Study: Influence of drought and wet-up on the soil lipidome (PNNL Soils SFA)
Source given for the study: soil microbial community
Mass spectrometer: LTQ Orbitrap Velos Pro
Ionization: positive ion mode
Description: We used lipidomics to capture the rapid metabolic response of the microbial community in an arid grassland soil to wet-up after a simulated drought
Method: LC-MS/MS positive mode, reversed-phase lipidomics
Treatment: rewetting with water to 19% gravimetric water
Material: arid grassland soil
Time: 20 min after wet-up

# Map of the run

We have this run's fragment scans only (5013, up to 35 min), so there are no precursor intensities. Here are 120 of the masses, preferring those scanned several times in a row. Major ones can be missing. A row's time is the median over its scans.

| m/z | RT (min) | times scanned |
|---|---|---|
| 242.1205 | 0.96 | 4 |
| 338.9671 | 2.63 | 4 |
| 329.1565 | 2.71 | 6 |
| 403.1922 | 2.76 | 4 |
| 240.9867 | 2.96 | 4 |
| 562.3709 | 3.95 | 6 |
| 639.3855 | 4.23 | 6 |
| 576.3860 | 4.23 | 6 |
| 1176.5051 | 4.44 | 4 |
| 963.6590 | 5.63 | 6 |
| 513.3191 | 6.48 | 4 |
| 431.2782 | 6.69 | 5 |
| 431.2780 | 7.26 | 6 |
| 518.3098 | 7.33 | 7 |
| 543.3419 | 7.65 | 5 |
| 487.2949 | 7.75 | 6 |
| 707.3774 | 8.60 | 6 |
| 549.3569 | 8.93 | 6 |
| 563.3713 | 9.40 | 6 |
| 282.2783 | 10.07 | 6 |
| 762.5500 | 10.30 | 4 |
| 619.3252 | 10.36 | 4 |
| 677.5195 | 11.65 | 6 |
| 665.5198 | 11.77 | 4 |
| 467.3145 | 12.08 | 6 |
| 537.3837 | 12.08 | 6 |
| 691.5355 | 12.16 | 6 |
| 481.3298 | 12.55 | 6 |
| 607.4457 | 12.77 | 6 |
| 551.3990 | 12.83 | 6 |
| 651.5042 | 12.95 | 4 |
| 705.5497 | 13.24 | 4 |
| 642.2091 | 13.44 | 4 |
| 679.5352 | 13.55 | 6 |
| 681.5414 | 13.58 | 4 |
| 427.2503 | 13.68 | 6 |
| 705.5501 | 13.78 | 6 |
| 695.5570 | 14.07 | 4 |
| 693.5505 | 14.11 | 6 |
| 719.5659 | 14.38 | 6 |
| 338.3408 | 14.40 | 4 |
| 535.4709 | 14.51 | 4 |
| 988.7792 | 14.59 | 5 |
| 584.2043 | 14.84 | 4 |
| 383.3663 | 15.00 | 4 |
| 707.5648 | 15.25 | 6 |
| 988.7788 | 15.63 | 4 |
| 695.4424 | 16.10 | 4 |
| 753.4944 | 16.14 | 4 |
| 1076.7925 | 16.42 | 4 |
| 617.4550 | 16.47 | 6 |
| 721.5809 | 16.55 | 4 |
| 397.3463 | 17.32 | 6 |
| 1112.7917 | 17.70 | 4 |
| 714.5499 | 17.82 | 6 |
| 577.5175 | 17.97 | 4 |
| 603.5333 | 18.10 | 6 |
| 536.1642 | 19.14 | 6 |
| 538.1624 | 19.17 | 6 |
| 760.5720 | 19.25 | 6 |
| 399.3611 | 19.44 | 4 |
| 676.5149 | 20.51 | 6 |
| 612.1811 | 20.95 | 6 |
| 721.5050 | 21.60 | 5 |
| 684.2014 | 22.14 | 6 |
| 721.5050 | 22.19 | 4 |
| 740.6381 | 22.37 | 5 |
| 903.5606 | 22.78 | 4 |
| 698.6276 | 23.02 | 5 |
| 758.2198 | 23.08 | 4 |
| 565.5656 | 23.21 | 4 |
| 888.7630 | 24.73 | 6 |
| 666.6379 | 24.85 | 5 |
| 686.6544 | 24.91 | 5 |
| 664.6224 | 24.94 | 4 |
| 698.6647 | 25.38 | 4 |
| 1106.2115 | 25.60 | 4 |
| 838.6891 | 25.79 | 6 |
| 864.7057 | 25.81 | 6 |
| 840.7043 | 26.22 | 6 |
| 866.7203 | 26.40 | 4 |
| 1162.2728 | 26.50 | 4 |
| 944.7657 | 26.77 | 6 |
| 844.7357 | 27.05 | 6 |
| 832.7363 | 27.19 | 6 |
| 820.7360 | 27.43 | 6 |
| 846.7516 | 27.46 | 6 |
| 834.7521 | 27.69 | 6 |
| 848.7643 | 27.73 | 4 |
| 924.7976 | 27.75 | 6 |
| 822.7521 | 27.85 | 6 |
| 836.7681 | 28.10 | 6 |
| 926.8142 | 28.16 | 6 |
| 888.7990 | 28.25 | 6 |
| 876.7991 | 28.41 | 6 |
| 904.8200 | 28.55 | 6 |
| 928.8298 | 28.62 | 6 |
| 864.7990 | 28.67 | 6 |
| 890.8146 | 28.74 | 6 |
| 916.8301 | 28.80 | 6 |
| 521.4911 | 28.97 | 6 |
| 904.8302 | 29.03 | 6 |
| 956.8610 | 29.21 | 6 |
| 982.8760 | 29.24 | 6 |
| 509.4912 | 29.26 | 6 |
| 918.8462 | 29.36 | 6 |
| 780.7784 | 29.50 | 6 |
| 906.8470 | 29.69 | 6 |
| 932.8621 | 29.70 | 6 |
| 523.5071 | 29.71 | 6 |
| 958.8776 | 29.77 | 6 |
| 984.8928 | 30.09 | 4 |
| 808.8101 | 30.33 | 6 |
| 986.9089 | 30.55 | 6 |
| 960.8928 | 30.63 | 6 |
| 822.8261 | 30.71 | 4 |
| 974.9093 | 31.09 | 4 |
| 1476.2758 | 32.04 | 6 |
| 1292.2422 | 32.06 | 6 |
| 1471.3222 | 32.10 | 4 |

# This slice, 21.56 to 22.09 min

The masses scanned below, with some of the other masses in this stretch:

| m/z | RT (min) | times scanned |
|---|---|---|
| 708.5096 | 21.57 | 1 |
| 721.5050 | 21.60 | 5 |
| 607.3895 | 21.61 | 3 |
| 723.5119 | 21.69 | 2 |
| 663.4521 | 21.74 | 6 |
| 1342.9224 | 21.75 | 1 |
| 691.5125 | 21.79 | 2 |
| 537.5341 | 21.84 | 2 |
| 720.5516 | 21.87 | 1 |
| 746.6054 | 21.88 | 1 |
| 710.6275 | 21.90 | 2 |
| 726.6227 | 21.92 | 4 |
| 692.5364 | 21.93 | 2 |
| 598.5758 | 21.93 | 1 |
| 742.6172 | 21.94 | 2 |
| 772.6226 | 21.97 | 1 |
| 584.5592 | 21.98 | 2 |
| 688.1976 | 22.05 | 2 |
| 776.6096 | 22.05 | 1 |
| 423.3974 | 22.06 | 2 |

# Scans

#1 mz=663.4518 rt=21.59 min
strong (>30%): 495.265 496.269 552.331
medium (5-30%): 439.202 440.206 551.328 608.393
The ion is C42H64O4P+. Much of the strong signal is not assigned to this ion.

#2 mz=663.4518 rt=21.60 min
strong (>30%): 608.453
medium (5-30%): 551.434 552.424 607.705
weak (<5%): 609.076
The ion is C42H64O4P+. This scan alone may not settle the call. Much of the strong signal is not assigned to this ion.

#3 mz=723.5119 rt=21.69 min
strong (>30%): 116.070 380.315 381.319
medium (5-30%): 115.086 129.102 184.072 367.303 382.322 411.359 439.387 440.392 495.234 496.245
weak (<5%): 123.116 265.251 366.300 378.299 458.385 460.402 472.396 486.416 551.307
Fragments with one fitting formula: 129.102 C6H13N2O+, 116.070 C5H10NO2+, 115.086 C5H11N2O+.

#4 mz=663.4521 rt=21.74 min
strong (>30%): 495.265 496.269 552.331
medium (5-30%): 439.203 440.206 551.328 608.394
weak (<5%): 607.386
The ion is C42H64O4P+.

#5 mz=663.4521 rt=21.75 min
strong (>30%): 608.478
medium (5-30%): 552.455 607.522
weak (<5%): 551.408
The ion is C42H64O4P+. This scan alone may not settle the call.

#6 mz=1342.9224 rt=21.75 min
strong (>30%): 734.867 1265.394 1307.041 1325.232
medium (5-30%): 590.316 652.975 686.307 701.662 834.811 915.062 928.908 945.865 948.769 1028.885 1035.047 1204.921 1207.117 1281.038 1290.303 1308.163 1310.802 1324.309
The ion is C84H130NO8P2+. Another ion of the same compound would help confirm this. Much of the strong signal is not assigned to this ion.

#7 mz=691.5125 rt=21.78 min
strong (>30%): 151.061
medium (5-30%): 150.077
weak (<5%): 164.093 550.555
Fragments with one fitting formula: 151.061 C6H7N4O+, 150.077 C6H8N5+.

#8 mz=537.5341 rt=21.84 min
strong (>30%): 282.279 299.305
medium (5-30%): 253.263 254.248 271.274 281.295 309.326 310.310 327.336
Tentatively N-[2-(hexadecanoylamino)ethyl]hexadecanamide, CCCCCCCCCCCCCCCC(=O)NCCNC(=O)CCCCCCCCCCCCCCC or a related isomer (C34H68N2O2, [M+H]+). (p = 0.57). Likely class: Fatty Acyls.
Peak formulas, by exact mass:
- 327.336: C20H43N2O+
- 310.310: C20H40NO+
- 309.326: C20H41N2+
- 299.305: C18H39N2O+
- 282.279: C18H36NO+
- 281.295: C18H37N2+
- 271.274: C16H35N2O+
- 254.248: C16H32NO+
- 253.263: C16H33N2+

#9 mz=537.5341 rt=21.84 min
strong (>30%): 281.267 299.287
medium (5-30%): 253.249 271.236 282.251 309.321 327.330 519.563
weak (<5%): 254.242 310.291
The ion is C34H69N2O2+. This scan alone may not settle the call. Much of the strong signal is not assigned to this ion.

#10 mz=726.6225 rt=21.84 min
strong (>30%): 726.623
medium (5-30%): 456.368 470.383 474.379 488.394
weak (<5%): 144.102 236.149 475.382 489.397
Lipid: DGTS 33:0 (C43H83NO7, [M+H]+).
Peak formulas, by exact mass:
- 726.623: precursor
- 488.394: C27H54NO6+
- 474.379: C26H52NO6+
- 470.383: C27H52NO5+
- 456.368: C26H50NO5+
- 236.149: C10H22NO5+

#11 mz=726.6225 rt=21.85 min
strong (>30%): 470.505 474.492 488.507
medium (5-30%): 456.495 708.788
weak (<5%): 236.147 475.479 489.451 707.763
The ion is C43H84NO7+. This scan alone may not settle the call.

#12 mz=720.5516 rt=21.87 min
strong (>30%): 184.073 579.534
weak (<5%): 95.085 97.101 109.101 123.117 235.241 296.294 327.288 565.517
The ion is C39H79NO8P+. (p = 1.00). Likely class: Glycerophospholipids.
Peak formulas, by exact mass:
- 579.534: C37H71O4+
- 565.517: C36H69O4+
- 184.073: C5H15NO4P+

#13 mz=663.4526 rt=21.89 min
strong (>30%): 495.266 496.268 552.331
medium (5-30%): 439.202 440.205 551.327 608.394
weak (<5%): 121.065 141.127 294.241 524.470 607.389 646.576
The ion is C42H64O4P+.

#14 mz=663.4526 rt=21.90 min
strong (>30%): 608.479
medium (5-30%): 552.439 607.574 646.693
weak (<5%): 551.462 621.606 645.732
The ion is C42H64O4P+. This scan alone may not settle the call.

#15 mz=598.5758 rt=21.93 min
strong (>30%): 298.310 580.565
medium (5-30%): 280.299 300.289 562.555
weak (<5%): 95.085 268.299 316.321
A weak lead: Cer 37:0;O3, C37H75NO4, [M+H]+. (p = 0.60).
Peak formulas, by exact mass:
- 580.565: C37H74NO3+
- 562.555: C37H72NO2+
- 300.289: C18H38NO2+
- 298.310: C19H40NO+
- 280.299: C19H38N+

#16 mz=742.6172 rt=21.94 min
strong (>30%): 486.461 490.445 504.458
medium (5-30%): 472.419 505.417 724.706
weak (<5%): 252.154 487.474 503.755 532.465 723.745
The ion is C43H84NO8+. This scan alone may not settle the call.

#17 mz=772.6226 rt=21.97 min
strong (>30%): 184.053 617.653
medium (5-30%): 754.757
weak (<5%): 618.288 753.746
Tentative composition C44H87NO7P+. This scan alone may not settle the call.

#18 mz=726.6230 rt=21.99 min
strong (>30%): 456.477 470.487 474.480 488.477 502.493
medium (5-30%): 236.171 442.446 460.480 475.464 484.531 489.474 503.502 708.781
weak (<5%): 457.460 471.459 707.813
The ion is C43H84NO7+. This scan alone may not settle the call.

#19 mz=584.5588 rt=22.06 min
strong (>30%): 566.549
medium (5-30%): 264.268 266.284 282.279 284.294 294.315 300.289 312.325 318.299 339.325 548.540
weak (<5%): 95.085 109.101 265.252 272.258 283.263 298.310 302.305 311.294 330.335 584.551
Level 3: C36H73NO4 | [M+H]+ | Cer 36:0;O3 or isomer. Compound class: ceramide.
Peak formulas, by exact mass:
- 566.549: C36H72NO3+
- 548.540: C36H70NO2+
- 318.299: C18H40NO3+
- 300.289: C18H38NO2+
- 284.294: C18H38NO+
- 282.279: C18H36NO+
- 265.252: C18H33O+
- 264.268: C18H34N+
- 109.101: C8H13+

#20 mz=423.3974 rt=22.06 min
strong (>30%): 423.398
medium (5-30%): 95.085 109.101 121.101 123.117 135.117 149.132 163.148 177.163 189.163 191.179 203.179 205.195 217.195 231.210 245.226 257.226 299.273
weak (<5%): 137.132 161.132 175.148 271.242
Tentative composition C31H51+. (p = 0.81).
Peak formulas, by exact mass:
- 423.398: precursor
- 299.273: C22H35+
- 271.242: C20H31+
- 257.226: C19H29+
- 245.226: C18H29+
- 231.210: C17H27+
- 217.195: C16H25+
- 205.195: C15H25+
- 203.179: C15H23+
- 191.179: C14H23+
- 189.163: C14H21+
- 177.163: C13H21+
- 175.148: C13H19+
- 163.148: C12H19+
- 161.132: C12H17+
- 149.132: C11H17+
- 137.132: C10H17+
- 135.117: C10H15+
- 123.117: C9H15+
- 121.101: C9H13+
- 109.101: C8H13+
- 95.085: C7H11+

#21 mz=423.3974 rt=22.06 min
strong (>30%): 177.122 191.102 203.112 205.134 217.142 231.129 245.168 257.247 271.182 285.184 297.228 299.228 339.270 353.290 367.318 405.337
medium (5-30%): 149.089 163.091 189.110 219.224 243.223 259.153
Tentative composition C31H51+. This scan alone may not settle the call. Much of the strong signal is not assigned to this ion.

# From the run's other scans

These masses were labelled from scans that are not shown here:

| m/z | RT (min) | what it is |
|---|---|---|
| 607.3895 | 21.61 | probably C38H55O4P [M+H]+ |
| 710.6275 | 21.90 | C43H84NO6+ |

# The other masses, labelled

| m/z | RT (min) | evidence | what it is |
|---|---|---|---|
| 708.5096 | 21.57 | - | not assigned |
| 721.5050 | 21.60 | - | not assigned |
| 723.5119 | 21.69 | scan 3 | not assigned |
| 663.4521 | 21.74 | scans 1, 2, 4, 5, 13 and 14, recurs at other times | probably C42H64O4P+ (the spectrum may be mixed) (perhaps background, or a peak's tail) |
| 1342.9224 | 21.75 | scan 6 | probably C84H130NO8P2+ (the spectrum may be mixed) |
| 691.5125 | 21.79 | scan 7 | not assigned |
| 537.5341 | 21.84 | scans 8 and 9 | tentatively N-[2-(hexadecanoylamino)ethyl]hexadecanamide or an isomer, C34H68N2O2 [M+H]+, usually a lab contaminant |
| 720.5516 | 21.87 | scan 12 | C39H79NO8P+ |
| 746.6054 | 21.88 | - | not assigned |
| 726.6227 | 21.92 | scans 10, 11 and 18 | DGTS 33:0, C43H83NO7 [M+H]+ |
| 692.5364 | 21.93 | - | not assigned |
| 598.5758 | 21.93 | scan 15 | tentatively Cer 37:0;O3, C37H75NO4 [M+H]+ |
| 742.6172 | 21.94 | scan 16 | probably C43H84NO8+ |
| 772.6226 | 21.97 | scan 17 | tentatively C44H87NO7P+ |
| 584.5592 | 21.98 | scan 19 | tentatively Cer 36:0;O3 or an isomer, C36H73NO4 [M+H]+ |
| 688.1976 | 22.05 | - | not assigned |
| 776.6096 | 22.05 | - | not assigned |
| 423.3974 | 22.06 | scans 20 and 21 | tentatively C31H51+ |